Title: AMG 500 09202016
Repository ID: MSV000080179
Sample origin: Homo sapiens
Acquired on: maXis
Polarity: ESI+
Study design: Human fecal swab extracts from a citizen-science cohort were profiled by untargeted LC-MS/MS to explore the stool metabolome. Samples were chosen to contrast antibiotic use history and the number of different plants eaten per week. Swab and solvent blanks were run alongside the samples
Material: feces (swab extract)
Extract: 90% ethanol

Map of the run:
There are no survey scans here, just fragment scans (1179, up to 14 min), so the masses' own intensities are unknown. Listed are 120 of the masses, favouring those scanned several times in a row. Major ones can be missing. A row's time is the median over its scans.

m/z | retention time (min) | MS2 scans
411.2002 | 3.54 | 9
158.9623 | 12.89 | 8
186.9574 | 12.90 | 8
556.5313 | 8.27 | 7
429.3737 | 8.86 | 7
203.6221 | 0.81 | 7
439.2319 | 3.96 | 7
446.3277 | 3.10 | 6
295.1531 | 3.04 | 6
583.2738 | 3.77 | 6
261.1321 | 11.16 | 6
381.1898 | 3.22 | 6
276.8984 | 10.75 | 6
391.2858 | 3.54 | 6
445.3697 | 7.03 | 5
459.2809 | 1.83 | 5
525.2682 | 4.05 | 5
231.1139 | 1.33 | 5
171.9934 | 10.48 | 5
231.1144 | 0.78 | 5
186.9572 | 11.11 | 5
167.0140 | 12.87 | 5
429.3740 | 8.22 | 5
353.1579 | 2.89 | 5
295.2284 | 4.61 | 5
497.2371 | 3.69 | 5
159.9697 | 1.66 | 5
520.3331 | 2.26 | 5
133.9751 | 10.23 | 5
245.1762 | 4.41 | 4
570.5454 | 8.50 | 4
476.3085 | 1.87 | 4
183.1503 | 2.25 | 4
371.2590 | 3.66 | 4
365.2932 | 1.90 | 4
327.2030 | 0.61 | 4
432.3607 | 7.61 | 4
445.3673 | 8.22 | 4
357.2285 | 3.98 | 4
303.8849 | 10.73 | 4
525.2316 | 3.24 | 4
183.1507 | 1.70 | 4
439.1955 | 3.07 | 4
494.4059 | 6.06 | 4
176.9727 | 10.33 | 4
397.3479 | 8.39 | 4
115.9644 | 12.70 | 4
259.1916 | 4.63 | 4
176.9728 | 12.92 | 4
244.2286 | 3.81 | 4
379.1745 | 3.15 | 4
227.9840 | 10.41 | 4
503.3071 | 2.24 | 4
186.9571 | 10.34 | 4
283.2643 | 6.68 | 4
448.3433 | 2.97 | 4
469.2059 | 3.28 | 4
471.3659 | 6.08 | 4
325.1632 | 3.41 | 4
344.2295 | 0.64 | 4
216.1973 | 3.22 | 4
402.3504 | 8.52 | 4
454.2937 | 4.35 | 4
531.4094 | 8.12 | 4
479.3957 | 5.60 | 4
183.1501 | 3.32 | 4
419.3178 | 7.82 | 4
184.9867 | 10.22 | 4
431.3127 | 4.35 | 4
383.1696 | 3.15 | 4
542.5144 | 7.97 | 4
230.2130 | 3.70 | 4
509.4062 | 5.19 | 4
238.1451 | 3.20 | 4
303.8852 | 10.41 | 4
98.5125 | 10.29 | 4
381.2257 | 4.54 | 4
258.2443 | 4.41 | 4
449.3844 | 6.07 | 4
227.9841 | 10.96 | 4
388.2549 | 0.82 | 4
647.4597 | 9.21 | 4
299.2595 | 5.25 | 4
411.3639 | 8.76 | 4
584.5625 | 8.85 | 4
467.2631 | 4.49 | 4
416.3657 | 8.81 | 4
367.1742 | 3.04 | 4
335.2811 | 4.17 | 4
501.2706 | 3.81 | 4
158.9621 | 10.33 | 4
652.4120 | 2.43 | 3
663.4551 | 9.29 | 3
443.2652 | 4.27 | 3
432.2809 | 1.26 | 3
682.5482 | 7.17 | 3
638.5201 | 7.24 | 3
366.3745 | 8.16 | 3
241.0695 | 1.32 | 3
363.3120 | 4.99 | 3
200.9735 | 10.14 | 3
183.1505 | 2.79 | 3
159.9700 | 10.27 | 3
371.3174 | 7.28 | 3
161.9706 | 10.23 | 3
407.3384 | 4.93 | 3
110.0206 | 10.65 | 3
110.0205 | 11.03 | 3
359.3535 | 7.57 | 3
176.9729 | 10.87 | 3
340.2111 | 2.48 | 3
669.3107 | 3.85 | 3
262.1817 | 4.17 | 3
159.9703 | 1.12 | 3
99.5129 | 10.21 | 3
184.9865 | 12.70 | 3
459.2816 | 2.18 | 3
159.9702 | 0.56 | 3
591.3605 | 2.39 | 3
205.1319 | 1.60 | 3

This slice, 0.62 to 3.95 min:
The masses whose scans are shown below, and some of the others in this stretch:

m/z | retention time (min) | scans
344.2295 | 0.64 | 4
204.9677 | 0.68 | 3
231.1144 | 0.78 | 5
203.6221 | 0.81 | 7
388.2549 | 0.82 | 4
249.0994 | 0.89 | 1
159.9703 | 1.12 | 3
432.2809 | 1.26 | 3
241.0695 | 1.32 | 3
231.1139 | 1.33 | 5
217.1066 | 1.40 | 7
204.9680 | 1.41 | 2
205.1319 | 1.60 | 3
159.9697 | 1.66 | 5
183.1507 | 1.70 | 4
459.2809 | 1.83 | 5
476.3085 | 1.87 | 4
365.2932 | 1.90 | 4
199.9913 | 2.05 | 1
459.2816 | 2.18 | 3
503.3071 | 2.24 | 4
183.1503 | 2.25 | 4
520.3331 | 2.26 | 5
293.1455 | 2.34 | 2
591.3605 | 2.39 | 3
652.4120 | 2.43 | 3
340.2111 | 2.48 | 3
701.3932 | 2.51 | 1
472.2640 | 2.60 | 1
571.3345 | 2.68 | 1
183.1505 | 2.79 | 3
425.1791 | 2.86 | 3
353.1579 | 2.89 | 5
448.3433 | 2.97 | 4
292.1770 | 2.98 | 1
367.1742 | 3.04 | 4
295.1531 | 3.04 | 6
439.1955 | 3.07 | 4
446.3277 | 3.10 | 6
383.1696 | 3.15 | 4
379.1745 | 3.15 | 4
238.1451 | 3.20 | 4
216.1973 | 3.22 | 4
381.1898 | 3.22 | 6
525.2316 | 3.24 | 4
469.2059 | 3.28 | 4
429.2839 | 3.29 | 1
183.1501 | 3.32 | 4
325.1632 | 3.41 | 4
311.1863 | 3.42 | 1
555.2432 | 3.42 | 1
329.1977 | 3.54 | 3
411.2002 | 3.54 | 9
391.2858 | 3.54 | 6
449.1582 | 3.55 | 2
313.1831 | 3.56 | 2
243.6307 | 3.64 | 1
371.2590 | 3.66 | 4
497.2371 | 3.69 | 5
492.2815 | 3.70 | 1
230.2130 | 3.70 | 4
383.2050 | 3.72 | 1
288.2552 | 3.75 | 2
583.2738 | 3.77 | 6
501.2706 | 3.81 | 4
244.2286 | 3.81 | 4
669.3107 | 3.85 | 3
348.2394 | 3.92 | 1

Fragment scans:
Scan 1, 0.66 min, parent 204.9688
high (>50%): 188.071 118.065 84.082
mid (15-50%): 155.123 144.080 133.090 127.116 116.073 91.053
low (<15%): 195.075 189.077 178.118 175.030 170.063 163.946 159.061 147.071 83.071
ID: No confident match or formula.

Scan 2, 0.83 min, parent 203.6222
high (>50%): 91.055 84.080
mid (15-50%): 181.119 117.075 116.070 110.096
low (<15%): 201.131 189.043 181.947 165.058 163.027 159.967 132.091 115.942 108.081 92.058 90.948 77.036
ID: No annotation.

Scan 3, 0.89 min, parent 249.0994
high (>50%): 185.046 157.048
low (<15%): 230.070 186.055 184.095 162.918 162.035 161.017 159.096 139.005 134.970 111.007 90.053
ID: Ranked ion formulas (unconfirmed): C11H13N4O3+ 0.24.

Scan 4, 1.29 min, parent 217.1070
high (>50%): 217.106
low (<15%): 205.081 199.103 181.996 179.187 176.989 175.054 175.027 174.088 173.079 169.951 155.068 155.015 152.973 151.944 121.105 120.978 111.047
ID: Best ion formula, uncertain: C10H17O5+. The call may need more than this one scan.

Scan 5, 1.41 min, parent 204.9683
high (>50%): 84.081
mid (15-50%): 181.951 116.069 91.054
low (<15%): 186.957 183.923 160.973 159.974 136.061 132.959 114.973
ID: Unassigned.

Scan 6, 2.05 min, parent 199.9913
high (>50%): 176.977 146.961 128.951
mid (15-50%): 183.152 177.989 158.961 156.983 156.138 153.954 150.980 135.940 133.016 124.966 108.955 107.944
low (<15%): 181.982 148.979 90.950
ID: Likely inorganic or metal-containing ion. This scan alone may not settle the call. (p = 0.71)

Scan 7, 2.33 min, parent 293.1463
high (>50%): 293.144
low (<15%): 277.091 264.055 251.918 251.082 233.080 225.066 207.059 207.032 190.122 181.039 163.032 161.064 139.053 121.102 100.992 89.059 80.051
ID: Low-mass fragments fit 121.102 C9H13+, 89.059 C4H9O2+.

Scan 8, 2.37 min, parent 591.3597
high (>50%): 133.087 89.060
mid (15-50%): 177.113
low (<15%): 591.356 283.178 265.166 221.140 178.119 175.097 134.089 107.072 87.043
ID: Likely HO-PEG13-OH, OCCOCCOCCOCCOCCOCCOCCOCCOCCOCCOCCOCCOCCO (C26H54O14, [M+H]+). (p = 0.87). Likely class: Organooxygen compounds. This scan alone may not settle the call.
Fragment ions:
- 591.356: C26H55O14+ (precursor)
- 175.097: C8H15O4+
- 133.087: C6H13O3+ (piece *CCOCCOCCO)
- 89.060: C4H9O2+ (piece *CCOCCO)
Possible structures for C26H54O14 [M+H]+ (probability):
- HO-PEG13-OH, OCCOCCOCCOCCOCCOCCOCCOCCOCCOCCOCCOCCOCCO (87%)
- something else (13%)

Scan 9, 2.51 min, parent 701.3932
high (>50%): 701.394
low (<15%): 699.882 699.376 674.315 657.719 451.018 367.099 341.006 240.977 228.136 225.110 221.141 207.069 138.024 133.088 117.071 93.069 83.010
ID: Best ion formula, uncertain: C30H62NaO16+. This ion alone may not settle the call.

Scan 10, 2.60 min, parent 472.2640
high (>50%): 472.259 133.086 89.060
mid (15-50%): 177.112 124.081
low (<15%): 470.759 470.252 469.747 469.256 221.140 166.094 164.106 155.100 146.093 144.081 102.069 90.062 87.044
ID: Low-mass fragments fit 144.081 C10H10N+, 89.060 C4H9O2+, 87.044 C4H7O2+.

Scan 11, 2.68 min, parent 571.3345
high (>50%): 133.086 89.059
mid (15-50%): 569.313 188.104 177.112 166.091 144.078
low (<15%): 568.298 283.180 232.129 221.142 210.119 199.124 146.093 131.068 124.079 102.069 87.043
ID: Low-mass fragments fit 89.059 C4H9O2+, 87.043 C4H7O2+.

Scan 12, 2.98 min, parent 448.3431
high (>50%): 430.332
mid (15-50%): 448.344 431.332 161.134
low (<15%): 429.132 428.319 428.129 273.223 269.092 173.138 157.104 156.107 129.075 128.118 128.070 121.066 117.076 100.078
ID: Composition C27H46NO4+; not identified further. (p = 0.98). Likely class: Steroids and steroid derivatives. This scan alone may not settle the call.
Fragment ions:
- 448.344: C27H46NO4+ (precursor)
- 430.332: C27H44NO3+
- 128.070: C6H10NO2+

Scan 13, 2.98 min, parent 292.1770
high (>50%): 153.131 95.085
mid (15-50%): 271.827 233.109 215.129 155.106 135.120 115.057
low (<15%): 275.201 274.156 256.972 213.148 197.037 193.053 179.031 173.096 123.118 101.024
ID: Best ion formula, uncertain: C13H26NO6+. This scan alone may not settle the call. Some main peaks are unassigned, so the spectrum may be mixed.

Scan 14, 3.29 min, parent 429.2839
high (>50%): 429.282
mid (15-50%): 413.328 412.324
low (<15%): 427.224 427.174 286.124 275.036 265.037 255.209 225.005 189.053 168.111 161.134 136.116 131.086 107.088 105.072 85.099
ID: Best ion formula, uncertain: C21H42NaO7+. This ion alone may not settle the call.

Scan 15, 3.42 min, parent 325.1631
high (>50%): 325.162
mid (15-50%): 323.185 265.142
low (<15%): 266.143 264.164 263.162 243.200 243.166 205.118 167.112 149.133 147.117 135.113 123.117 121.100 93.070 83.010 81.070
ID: Likely formula C15H26O6 ([M+Na]+, ion C15H26NaO6+). (p = 0.93).
Fragment ions:
- 325.162: C15H26NaO6+ (precursor)
- 265.142: C13H22NaO4+
- 263.162: C14H24NaO3+
- 149.133: C11H17+
- 147.117: C11H15+
- 123.117: C9H15+
- 93.070: C7H9+
- 83.010: C2H4NaO2+
- 81.070: C6H9+
Possible structures for C15H26O6 [M+Na]+ (probability):
- 2,2-bis(acetyloxymethyl)heptyl acetate, CCCCCC(COC(C)=O)(COC(C)=O)COC(C)=O (8%)
- (3,6-diacetyloxy-2,4-dimethylheptyl) acetate, CC(=O)OCC(C)C(OC(C)=O)C(C)CC(C)OC(C)=O (8%)
- something else (84%)

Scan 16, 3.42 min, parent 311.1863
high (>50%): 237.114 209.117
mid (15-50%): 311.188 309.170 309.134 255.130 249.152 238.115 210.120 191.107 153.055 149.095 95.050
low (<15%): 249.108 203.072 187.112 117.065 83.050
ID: Best ion formula, uncertain: C17H27O5+.

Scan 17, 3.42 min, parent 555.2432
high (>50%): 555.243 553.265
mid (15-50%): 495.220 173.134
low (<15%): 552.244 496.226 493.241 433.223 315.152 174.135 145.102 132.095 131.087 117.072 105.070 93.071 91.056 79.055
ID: Best ion formula, uncertain: C25H40NaO12+. This scan alone may not settle the call.

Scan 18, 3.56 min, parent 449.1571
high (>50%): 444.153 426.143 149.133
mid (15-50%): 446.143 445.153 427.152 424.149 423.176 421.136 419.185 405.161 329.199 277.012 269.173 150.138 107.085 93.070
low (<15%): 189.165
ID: Low-mass fragments fit 107.085 C8H11+, 93.070 C7H9+.

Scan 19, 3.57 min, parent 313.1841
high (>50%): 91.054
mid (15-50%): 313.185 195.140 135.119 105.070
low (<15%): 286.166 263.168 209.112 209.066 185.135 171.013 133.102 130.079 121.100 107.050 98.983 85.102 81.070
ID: Best ion formula, uncertain: C17H29O3S+. This scan alone may not settle the call. (p = 0.79).
Fragment ions:
- 313.185: C17H29O3S+ (precursor)
- 263.168: C13H27O3S+
- 185.135: C11H21S+
- 133.102: C10H13+
- 121.100: C9H13+
- 107.050: C7H7O+
- 105.070: C8H9+
- 91.054: C7H7+
- 85.102: C6H13+
- 81.070: C6H9+

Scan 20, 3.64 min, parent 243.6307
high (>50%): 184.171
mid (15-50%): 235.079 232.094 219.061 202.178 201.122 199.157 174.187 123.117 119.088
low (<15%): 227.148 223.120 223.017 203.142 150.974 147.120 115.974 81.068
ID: No confident match or formula.

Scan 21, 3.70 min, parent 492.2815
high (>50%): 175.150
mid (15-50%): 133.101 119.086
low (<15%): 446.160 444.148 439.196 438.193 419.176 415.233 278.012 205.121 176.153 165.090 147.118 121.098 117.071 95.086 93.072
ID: Best ion formula, uncertain: C23H42NO10+. Some main peaks are unassigned, so the spectrum may be mixed.

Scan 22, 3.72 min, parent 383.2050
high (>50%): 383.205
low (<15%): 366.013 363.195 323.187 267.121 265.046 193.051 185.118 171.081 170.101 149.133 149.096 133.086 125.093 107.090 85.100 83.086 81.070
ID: Low-mass fragments fit 149.133 C11H17+, 133.086 C6H13O3+, 85.100 C6H13+, 83.086 C6H11+, 81.070 C6H9+.

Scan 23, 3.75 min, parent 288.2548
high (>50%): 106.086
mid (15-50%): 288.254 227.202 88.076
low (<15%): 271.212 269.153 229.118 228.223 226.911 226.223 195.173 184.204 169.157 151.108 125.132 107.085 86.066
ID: Likely formula C16H33NO3 ([M+H]+, ion C16H34NO3+). (p = 0.91). Likely class: Carboxylic acids and derivatives. This scan alone may not settle the call.
Fragment ions:
- 288.254: C16H34NO3+ (precursor)
- 227.202: C14H27O2+
- 107.085: C8H11+
- 106.086: C4H12NO2+
- 88.076: C4H10NO+

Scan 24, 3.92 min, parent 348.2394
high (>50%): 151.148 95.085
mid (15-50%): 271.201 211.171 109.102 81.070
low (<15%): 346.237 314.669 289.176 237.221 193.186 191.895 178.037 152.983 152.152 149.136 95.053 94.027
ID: Best ion formula, uncertain: C17H34NO6+. This scan alone may not settle the call. (p = 0.73).
Fragment ions:
- 237.221: C16H29O+
- 151.148: C11H19+
- 109.102: C8H13+
- 95.085: C7H11+
- 81.070: C6H9+

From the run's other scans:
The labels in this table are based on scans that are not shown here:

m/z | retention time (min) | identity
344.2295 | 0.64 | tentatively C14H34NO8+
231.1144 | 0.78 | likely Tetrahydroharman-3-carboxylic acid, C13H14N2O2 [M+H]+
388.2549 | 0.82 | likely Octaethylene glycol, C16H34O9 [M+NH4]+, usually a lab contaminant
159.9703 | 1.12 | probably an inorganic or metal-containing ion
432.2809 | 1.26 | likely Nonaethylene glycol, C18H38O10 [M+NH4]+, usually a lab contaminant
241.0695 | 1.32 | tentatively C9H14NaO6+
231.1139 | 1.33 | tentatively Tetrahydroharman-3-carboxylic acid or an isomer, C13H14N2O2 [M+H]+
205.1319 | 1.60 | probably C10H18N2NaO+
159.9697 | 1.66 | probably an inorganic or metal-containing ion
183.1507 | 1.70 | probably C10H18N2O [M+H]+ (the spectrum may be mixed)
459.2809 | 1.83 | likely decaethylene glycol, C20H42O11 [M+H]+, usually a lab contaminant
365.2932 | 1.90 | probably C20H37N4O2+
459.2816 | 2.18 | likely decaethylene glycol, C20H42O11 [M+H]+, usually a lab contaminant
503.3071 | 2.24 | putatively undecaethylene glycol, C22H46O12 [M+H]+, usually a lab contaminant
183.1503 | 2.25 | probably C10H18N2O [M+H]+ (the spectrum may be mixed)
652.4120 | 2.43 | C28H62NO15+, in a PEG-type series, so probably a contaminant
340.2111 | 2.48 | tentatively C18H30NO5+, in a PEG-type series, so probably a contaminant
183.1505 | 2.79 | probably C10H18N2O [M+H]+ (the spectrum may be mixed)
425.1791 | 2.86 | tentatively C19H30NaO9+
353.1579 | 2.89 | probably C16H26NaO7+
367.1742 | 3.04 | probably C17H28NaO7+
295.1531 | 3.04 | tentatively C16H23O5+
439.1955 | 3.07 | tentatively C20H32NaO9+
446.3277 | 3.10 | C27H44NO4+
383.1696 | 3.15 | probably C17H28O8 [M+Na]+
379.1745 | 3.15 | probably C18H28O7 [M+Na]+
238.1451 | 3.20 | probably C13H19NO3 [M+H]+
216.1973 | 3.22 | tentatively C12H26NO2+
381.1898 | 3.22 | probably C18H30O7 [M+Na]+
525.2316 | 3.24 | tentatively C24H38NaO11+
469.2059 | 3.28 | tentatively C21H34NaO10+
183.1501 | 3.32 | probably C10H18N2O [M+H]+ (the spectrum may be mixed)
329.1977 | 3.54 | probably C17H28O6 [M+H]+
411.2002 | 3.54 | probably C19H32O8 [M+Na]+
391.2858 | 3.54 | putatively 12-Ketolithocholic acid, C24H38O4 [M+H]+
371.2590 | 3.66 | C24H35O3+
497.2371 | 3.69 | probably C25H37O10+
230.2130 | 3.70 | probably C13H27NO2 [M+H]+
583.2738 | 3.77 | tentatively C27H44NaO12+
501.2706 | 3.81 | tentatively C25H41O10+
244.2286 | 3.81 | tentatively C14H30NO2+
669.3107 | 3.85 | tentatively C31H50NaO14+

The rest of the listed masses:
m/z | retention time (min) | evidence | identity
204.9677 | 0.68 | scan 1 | unlabelled
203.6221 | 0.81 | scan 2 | unlabelled
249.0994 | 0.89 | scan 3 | unlabelled
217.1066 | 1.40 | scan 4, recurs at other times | tentatively C10H17O5+ (perhaps background, or a peak's tail)
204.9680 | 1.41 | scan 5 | unlabelled
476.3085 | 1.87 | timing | probably [M+NH4]+ of the molecule that gives 459.2809 (likely decaethylene glycol), usually a lab contaminant
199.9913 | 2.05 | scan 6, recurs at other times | probably an inorganic or metal-containing ion (perhaps background, or a peak's tail)
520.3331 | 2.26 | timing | probably [M+NH4]+ of the molecule that gives 503.3071 (putatively undecaethylene glycol), usually a lab contaminant
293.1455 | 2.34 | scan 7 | unlabelled
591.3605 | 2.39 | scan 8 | likely HO-PEG13-OH, C26H54O14 [M+H]+, usually a lab contaminant
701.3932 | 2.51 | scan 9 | tentatively C30H62NaO16+
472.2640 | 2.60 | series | likely an ethoxylated polymer, in a series 44.026 Da apart in neutral mass
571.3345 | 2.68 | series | likely an ethoxylated polymer, in a series 44.026 Da apart in neutral mass
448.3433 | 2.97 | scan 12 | probably C27H46NO4+
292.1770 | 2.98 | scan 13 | tentatively C13H26NO6+ (the spectrum may be mixed)
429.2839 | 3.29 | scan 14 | tentatively C21H42NaO7+
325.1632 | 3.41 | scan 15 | probably C15H26O6 [M+Na]+
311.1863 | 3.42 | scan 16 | tentatively C17H27O5+
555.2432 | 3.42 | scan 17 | tentatively C25H40NaO12+
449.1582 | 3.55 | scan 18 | unlabelled
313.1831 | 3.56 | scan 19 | tentatively C17H29O3S+
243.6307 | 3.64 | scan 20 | unlabelled
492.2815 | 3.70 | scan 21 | tentatively C23H42NO10+ (the spectrum may be mixed)
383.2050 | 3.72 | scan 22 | unlabelled
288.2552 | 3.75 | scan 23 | probably C16H33NO3 [M+H]+
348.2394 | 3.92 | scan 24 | tentatively C17H34NO6+

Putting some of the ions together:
- At 1.83 min, 2 masses probably come from one molecule, likely decaethylene glycol (C20H42O11), usually a lab contaminant: 459.2809 [M+H]+ and 476.3085 [M+NH4]+.
- At 2.24 min, 2 masses probably come from one molecule, putatively undecaethylene glycol (C22H46O12), usually a lab contaminant: 503.3071 [M+H]+ and 520.3331 [M+NH4]+.